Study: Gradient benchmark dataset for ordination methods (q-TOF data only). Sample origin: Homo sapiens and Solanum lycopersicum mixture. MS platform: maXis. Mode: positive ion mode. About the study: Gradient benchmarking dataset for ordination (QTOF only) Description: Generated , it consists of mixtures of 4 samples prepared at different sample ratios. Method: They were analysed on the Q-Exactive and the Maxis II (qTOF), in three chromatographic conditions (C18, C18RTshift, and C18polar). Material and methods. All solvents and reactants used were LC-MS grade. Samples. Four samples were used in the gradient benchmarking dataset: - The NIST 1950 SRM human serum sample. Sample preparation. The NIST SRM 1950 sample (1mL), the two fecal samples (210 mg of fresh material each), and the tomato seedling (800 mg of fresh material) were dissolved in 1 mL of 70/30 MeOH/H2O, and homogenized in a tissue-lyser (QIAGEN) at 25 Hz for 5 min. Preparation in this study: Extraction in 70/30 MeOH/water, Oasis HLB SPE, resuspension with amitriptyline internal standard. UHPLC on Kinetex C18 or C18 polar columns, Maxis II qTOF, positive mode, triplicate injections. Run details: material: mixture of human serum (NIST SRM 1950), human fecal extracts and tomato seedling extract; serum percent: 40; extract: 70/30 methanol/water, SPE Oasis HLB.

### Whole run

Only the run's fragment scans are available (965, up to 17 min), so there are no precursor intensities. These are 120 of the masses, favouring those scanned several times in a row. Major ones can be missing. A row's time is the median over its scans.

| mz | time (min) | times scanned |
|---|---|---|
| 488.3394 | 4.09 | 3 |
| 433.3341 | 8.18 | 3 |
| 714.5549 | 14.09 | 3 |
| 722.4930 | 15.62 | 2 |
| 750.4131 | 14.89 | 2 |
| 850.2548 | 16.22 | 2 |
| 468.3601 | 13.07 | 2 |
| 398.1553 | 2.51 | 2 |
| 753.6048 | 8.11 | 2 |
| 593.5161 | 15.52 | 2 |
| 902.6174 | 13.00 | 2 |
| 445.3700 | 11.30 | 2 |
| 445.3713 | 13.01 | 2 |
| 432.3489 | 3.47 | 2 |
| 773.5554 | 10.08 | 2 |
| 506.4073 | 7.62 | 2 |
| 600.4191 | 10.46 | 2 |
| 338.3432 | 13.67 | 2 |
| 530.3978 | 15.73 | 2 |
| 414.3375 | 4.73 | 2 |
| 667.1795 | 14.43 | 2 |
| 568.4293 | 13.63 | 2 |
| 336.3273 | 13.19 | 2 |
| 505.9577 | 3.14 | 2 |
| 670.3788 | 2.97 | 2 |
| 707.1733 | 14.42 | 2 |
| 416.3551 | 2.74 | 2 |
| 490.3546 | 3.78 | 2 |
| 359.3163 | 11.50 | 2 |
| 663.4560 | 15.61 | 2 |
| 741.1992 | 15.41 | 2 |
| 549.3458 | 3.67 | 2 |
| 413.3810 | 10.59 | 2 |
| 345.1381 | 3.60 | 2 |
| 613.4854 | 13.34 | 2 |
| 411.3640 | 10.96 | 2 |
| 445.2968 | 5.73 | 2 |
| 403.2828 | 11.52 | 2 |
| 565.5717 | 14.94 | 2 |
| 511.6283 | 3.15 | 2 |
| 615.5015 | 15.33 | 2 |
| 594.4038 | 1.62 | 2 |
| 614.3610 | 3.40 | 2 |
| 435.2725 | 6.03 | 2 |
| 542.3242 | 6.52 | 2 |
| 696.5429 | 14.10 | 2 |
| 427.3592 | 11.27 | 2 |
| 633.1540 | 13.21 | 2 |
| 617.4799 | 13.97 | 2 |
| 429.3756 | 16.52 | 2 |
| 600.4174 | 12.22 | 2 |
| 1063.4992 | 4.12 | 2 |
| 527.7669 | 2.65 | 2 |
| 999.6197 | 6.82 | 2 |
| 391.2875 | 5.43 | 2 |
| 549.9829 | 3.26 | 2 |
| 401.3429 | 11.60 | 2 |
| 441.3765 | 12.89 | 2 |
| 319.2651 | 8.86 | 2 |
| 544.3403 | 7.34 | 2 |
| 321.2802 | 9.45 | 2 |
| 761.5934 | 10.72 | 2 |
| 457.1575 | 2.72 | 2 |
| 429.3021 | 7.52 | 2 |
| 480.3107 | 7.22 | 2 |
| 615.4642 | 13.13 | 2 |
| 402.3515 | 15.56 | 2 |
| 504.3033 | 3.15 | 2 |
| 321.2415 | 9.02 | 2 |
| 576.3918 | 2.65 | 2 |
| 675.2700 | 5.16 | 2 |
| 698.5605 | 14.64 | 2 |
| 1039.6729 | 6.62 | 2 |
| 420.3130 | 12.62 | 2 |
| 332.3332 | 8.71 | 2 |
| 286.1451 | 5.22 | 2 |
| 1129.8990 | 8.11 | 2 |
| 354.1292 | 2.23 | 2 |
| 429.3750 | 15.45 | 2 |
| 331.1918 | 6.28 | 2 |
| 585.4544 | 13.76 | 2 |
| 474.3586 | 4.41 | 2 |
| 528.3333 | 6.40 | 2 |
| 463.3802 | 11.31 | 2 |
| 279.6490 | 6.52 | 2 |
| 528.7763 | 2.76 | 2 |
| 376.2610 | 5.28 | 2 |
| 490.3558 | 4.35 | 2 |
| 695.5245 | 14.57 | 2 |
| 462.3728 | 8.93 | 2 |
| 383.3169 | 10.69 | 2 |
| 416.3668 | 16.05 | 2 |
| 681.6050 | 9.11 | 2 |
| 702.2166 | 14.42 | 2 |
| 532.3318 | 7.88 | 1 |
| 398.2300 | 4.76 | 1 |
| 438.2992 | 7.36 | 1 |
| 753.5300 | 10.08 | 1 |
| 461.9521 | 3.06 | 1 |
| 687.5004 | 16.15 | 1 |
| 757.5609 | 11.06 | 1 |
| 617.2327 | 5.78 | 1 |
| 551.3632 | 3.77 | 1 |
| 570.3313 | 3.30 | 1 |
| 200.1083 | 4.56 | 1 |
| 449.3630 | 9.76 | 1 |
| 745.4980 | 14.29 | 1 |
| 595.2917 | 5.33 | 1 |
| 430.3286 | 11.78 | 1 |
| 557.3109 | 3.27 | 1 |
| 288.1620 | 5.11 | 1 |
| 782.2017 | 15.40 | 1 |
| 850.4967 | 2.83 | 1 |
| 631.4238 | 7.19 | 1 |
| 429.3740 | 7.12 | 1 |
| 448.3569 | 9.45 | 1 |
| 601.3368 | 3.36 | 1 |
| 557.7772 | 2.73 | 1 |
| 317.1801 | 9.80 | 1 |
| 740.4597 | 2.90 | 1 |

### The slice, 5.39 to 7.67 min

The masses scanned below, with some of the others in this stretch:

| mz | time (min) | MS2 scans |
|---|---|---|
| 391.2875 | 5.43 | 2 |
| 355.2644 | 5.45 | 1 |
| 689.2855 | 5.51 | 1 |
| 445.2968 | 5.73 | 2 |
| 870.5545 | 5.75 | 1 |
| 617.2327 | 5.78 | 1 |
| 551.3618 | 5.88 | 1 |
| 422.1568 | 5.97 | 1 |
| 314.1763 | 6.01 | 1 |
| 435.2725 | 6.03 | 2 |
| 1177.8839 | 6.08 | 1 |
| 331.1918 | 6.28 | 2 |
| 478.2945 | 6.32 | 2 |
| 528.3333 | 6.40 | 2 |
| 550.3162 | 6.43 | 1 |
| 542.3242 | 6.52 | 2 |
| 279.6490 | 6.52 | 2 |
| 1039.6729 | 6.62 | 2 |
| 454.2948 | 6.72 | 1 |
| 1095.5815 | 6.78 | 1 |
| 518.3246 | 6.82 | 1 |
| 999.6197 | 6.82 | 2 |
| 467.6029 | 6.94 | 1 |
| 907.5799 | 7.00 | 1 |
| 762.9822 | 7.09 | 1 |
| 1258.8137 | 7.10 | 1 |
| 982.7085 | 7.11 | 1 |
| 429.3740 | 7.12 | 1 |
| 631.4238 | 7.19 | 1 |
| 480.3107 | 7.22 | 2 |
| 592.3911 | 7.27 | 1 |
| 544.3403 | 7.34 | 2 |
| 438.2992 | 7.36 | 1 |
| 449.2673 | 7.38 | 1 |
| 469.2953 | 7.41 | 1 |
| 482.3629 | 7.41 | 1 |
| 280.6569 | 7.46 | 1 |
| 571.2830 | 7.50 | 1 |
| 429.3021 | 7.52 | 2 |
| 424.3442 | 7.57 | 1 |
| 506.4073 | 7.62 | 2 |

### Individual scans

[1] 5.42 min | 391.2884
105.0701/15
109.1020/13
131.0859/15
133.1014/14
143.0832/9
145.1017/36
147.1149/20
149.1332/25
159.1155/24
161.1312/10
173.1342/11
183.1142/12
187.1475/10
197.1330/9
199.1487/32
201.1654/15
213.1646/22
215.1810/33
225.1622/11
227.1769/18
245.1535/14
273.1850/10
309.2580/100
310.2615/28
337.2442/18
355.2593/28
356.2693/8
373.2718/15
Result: [M+H]+ of C24H38O4; best candidate, uncertain: 12-Ketolithocholic acid, CC(CCC(=O)O)C1CCC2C3CCC4CC(O)CCC4(C)C3CC(=O)C12C. Estimated probability 0.54. Class: Steroids and steroid derivatives.
Structure candidates for C24H38O4 [M+H]+, most likely first:
0.54 12-Ketolithocholic acid, CC(CCC(=O)O)C1CCC2C3CCC4CC(O)CCC4(C)C3CC(=O)C12C
0.05 CC(CC(O)C(=O)O)C1CCC2C3CCC4CCCCC4(C)C3CC(=O)C12C
0.04 7beta-Hydroxy-12-oxo-5beta-cholan-24-oic Acid, CC(CCC(=O)O)C1CCC2C3C(O)CC4CCCCC4(C)C3CC(=O)C12C
0.37 not listed
Peak assignments:
m/z 309.2580 C23H33+
m/z 273.1850 C18H25O2+ (C6H14O2 lost)
m/z 245.1535 C16H21O2+ (C8H18O2 lost)
m/z 213.1646 C16H21+ (C8H18O4 lost)
m/z 199.1487 C15H19+ (C9H20O4 lost)
m/z 197.1330 C15H17+
m/z 187.1475 C14H19+
m/z 149.1332 C11H17+
m/z 145.1017 C11H13+
m/z 133.1014 C10H13+
m/z 131.0859 C10H11+
m/z 109.1020 C8H13+
m/z 105.0701 C8H9+

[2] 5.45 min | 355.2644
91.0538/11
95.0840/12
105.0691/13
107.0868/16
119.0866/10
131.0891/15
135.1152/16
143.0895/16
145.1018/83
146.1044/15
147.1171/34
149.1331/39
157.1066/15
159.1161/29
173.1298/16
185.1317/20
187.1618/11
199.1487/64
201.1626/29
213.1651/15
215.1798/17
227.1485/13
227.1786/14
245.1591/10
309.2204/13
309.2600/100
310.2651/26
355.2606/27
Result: Composition C24H35O2+; not identified further. Possibly formed in the source. Estimated probability 0.96.
Peak assignments:
m/z 355.2606 C24H35O2+ precursor
m/z 309.2204 C22H29O+ (C2H6O lost)
m/z 227.1786 C17H23+ (C7H12O2 lost)
m/z 215.1798 C16H23+ (C8H12O2 lost)
m/z 213.1651 C16H21+ (C8H14O2 lost)
m/z 199.1487 C15H19+ (C9H16O2 lost)
m/z 159.1161 C12H15+ (C12H20O2 lost)
m/z 149.1331 C11H17+
m/z 147.1171 C11H15+
m/z 145.1018 C11H13+
m/z 119.0866 C9H11+
m/z 105.0691 C8H9+
m/z 91.0538 C7H7+

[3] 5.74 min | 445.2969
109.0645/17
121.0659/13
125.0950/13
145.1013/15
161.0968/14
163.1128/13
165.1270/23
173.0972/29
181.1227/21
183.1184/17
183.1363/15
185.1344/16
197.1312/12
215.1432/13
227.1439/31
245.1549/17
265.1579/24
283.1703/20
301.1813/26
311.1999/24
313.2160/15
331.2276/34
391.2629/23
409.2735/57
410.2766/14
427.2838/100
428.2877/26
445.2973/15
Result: Likely formula C27H40O5 ([M+H]+, ion C27H41O5+). Estimated probability 0.88.
Structure candidates for C27H40O5 [M+H]+, most likely first:
0.10 CC1CCC2(OC1)OC1CC3C4CCC5=CC(O)C(O)CC5(C)C4CC(=O)C3(C)C1C2C
0.05 CC1CCC2(OC1)OC1CC3C4CCC5CC(=O)CCC5(C)C4CC(=O)C3(C)C1(O)C2C
0.85 not listed
Peak assignments:
m/z 445.2973 C27H41O5+ precursor
m/z 427.2838 C27H39O4+ (H2O lost)
m/z 409.2735 C27H37O3+ (2 H2O lost)
m/z 391.2629 C27H35O2+ (3 H2O lost)
m/z 331.2276 C21H31O3+ (C6H10O2 lost)
m/z 313.2160 C21H29O2+ (C6H12O3 lost)
m/z 311.1999 C21H27O2+ (C6H14O3 lost)
m/z 301.1813 C19H25O3+ (C8H16O2 lost)
m/z 283.1703 C19H23O2+ (C8H18O3 lost)
m/z 245.1549 C16H21O2+
m/z 227.1439 C16H19O+
m/z 215.1432 C15H19O+
m/z 181.1227 C11H17O2+
m/z 173.0972 C12H13O+
m/z 165.1270 C11H17O+
m/z 163.1128 C11H15O+
m/z 161.0968 C11H13O+
m/z 145.1013 C11H13+
m/z 109.0645 C7H9O+

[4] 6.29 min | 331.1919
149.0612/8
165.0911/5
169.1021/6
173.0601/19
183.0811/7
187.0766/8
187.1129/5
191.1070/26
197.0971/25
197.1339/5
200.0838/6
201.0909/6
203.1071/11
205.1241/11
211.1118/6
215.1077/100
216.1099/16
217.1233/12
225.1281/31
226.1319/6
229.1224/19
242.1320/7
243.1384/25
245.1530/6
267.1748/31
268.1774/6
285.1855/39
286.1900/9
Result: C20H26O4, seen as [M+H]+. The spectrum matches carnosol, CC(C)c1cc2c(c(O)c1O)C13CCCC(C)(C)C1CC2OC3=O (MSI level 2).
Peak assignments:
m/z 285.1855 C19H25O2+ (CH2O2 lost)
m/z 267.1748 C19H23O+ (CH2O2 + H2O lost)
m/z 245.1530 C16H21O2+ (C4H6O2 lost)
m/z 243.1384 C16H19O2+ (C4H8O2 lost)
m/z 229.1224 C15H17O2+ (C5H10O2 lost)
m/z 225.1281 C16H17O+ (C4H10O3 lost)
m/z 217.1233 C14H17O2+ (C6H10O2 lost)
m/z 215.1077 C14H15O2+ (C6H12O2 lost)
m/z 211.1118 C15H15O+ (C5H12O3 lost)
m/z 203.1071 C13H15O2+ (C7H12O2 lost)
m/z 201.0909 C13H13O2+ (C7H14O2 lost)
m/z 197.0971 C14H13O+ (C6H14O3 lost)
m/z 191.1070 C12H15O2+ (C8H12O2 lost)
m/z 187.1129 C13H15O+ (C7H12O3 lost)
m/z 183.0811 C13H11O+ (C7H16O3 lost)
m/z 173.0601 C11H9O2+ (C9H18O2 lost)
m/z 169.1021 C13H13+ (C7H14O4 lost)
m/z 165.0911 C10H13O2+ (C10H14O2 lost)

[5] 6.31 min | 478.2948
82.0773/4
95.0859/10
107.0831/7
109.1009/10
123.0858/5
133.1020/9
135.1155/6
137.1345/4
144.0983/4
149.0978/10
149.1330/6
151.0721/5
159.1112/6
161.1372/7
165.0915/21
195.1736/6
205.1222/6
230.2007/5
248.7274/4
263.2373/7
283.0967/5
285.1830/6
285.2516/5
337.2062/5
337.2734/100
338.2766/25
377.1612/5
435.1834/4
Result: [M+H]+ of LPE 18:2, C23H44NO7P (rule-based lipid annotation). The chain is known only by its carbons and double bonds.
Peak assignments:
m/z 337.2734 C21H37O3+ (C2H8NO4P lost)
m/z 285.1830 C12H30O5P+ (C11H15NO2 lost)
m/z 263.2373 C18H31O+
m/z 205.1222 C13H17O2+
m/z 195.1736 C13H23O+
m/z 165.0915 C10H13O2+
m/z 149.1330 C11H17+
m/z 133.1020 C10H13+
m/z 109.1009 C8H13+
m/z 95.0859 C7H11+

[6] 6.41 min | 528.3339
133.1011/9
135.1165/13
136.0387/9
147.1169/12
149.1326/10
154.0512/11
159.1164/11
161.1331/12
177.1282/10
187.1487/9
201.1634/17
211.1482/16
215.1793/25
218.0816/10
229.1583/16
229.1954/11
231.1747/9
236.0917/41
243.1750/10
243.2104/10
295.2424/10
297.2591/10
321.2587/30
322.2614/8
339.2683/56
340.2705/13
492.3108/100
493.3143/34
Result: Likely formula C31H45NO6 ([M+H]+, ion C31H46NO6+). Estimated probability 0.98. Class: Steroids and steroid derivatives.
Structure candidates for C31H45NO6 [M+H]+, most likely first:
0.18 CC(CCC(=O)Nc1ccc(O)c(C(=O)O)c1)C1CCC2C3CCC4CC(O)CCC4(C)C3CC(O)C12C (in silico)
0.06 CC(CCC(=O)Nc1ccc(O)c(C(=O)O)c1)C1CCC2C3C(O)CC4CC(O)CCC4(C)C3CCC12C
0.76 not listed
Peak assignments:
m/z 492.3108 C31H42NO4+ (2 H2O lost)
m/z 339.2683 C24H35O+ (C7H11NO5 lost)
m/z 321.2587 C24H33+
m/z 297.2591 C22H33+
m/z 295.2424 C22H31+
m/z 243.2104 C18H27+
m/z 243.1750 C17H23O+
m/z 236.0917 C12H14NO4+
m/z 231.1747 C16H23O+
m/z 229.1954 C17H25+
m/z 229.1583 C16H21O+
m/z 218.0816 C12H12NO3+
m/z 215.1793 C16H23+
m/z 211.1482 C16H19+
m/z 201.1634 C15H21+
m/z 187.1487 C14H19+
m/z 177.1282 C12H17O+
m/z 161.1331 C12H17+
m/z 159.1164 C12H15+
m/z 149.1326 C11H17+
m/z 147.1169 C11H15+
m/z 136.0387 C7H6NO2+
m/z 135.1165 C10H15+
m/z 133.1011 C10H13+

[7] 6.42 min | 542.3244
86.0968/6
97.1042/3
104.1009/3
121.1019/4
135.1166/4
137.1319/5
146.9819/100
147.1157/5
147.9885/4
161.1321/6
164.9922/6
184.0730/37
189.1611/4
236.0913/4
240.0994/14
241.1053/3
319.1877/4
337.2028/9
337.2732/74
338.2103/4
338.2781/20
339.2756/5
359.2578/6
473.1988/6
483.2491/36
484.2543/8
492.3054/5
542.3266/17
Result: Likely formula C26H50NO7P ([M+Na]+, ion C26H50NNaO7P+). Estimated probability 0.96.
Peak assignments:
m/z 542.3266 C26H50NNaO7P+ precursor
m/z 492.3054 C22H48NNaO7P+ (C4H2 lost)
m/z 483.2491 C23H41NaO7P+ (C3H9N lost)
m/z 319.1877 C17H28NaO4+
m/z 164.9922 C2H7NaO5P+
m/z 161.1321 C12H17+
m/z 146.9819 C2H5NaO4P+
m/z 137.1319 C10H17+
m/z 86.0968 C5H12N+

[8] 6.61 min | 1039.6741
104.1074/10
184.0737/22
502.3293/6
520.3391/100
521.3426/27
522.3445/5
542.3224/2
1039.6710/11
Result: Tentative composition C52H101N2O14P2+. This scan alone may not settle the call. Much of the strong signal is not assigned to this ion.

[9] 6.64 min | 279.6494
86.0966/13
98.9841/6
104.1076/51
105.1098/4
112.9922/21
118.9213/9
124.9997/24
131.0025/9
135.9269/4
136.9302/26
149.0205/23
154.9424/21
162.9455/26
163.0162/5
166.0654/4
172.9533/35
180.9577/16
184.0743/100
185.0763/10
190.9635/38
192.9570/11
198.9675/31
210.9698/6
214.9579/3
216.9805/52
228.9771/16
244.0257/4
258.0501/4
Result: Not annotated.

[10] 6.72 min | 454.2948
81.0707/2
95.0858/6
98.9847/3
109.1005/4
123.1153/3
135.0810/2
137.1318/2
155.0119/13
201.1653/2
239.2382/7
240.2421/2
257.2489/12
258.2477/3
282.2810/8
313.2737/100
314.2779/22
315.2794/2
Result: [M+H]+ of LPE 16:0, C21H44NO7P (rule-based lipid annotation).
Peak assignments:
m/z 313.2737 C19H37O3+ (C2H8NO4P lost)
m/z 282.2810 C18H36NO+ (C3H9O6P lost)
m/z 257.2489 C16H33O2+ (C5H12NO5P lost)
m/z 239.2382 C16H31O+
m/z 95.0858 C7H11+

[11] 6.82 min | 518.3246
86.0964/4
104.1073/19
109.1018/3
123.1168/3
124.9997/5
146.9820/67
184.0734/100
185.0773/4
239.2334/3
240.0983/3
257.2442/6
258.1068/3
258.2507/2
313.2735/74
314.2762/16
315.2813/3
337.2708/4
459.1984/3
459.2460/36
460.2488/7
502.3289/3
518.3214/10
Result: Composition C24H50NNaO7P+; not identified further. Estimated probability 1.00.
Peak assignments:
m/z 518.3214 C24H50NNaO7P+ precursor
m/z 313.2735 C19H37O3+
m/z 146.9820 C2H5NaO4P+
m/z 104.1073 C5H14NO+

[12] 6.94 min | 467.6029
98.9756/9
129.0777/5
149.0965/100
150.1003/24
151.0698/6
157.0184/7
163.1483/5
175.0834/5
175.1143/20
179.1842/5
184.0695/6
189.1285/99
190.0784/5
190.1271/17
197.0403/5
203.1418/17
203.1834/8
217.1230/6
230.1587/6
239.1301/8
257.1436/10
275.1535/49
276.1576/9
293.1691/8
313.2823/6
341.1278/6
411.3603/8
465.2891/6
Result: Low-mass fragments fit 163.1483 C12H19+, 149.0965 C10H13O+.

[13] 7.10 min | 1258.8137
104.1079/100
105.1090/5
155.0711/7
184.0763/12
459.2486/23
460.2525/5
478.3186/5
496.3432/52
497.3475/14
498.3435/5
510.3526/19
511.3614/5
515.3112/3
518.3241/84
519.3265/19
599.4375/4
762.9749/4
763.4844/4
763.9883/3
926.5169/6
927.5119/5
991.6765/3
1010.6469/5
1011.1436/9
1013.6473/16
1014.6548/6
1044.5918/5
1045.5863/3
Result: Low-mass fragments fit 155.0711 C8H11O3+, 104.1079 C5H14NO+. Possible markers: 104.1079 (choline).

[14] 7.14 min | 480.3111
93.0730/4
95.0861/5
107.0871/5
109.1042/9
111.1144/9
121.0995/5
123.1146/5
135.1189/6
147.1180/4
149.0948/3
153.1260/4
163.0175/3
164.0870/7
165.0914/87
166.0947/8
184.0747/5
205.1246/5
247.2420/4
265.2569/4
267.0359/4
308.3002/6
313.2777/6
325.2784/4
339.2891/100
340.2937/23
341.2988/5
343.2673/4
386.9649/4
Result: Composition C23H47NO7P+; not identified further. This scan alone may not settle the call. Estimated probability 0.98.
Peak assignments:
m/z 339.2891 C21H39O3+ (C2H8NO4P lost)
m/z 165.0914 C10H13O2+
m/z 95.0861 C7H11+

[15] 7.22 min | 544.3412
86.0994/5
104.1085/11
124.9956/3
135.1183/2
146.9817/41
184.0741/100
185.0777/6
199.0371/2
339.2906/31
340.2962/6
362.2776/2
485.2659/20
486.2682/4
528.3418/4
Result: Composition C26H52NNaO7P+; not identified further. Estimated probability 0.95.
Peak assignments:
m/z 485.2659 C23H43NaO7P+ (C3H9N lost)
m/z 339.2906 C21H39O3+
m/z 146.9817 C2H5NaO4P+

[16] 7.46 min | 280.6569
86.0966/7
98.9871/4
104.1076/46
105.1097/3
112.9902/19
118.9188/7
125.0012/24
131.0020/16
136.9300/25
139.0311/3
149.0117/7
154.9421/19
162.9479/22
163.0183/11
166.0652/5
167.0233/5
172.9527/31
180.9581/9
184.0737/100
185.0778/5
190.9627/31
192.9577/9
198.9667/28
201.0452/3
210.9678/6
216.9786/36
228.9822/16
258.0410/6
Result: No confident match or formula.

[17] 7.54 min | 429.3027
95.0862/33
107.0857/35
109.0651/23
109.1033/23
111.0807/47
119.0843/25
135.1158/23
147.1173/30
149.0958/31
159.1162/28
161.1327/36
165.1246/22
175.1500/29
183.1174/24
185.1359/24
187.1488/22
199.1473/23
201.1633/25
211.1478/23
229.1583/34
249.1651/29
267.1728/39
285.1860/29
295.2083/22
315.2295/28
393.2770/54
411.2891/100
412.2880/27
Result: Composition C27H41O4+; not identified further.

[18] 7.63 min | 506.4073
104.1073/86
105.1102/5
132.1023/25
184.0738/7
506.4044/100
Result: Low-mass fragments fit 132.1023 C6H14NO2+, 104.1073 C5H14NO+. Possible markers: 104.1073 (choline). Formula candidates: C27H56NO7+ 0.72.

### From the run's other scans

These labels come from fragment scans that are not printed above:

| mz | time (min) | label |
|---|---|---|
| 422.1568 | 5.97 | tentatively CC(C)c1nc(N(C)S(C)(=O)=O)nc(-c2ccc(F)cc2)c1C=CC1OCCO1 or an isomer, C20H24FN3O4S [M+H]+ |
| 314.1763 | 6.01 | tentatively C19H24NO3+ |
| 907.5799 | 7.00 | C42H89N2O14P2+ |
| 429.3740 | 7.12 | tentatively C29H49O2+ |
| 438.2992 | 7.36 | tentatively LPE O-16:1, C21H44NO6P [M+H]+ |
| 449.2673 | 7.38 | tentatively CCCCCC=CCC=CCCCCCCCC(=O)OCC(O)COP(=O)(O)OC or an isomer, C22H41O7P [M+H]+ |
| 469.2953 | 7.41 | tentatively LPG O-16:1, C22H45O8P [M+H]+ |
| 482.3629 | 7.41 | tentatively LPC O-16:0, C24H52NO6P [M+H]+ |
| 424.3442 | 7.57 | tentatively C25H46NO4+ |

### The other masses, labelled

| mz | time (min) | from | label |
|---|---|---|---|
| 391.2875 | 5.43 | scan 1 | tentatively 12-Ketolithocholic acid, C24H38O4 [M+H]+ |
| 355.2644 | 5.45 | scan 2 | probably C24H35O2+ |
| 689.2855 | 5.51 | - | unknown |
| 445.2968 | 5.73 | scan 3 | probably C27H40O5 [M+H]+ |
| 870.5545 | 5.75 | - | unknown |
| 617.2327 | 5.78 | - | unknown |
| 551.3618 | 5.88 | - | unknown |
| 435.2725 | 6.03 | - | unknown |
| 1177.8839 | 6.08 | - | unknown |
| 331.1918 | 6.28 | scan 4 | putatively carnosol, C20H26O4 [M+H]+ |
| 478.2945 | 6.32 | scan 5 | LPE 18:2, C23H44NO7P [M+H]+ |
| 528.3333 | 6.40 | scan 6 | probably C31H45NO6 [M+H]+ |
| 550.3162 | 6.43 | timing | probably [M+Na]+ of the molecule that gives 528.3333 (C31H45NO6) |
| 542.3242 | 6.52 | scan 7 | probably C26H50NO7P [M+Na]+ |
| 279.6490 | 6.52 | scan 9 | unknown |
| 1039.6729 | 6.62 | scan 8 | tentatively C52H101N2O14P2+ (the spectrum may be mixed) |
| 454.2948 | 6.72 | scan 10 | LPE 16:0, C21H44NO7P [M+H]+ |
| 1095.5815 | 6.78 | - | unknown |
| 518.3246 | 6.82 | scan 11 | C24H50NNaO7P+ |
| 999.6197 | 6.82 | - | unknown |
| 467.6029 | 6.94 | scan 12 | unknown |
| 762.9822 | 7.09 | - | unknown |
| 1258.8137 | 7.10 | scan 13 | unknown |
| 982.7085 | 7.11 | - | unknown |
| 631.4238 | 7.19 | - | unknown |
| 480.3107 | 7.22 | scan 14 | probably C23H47NO7P+ |
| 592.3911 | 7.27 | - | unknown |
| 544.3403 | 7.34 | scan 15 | C26H52NNaO7P+ |
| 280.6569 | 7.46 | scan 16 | unknown |
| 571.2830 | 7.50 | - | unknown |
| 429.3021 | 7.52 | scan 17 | probably C27H41O4+ |
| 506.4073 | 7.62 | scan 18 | unknown |

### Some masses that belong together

- At 6.40 min, 2 masses probably come from one molecule, C31H45NO6: 528.3333 [M+H]+ and 550.3162 [M+Na]+.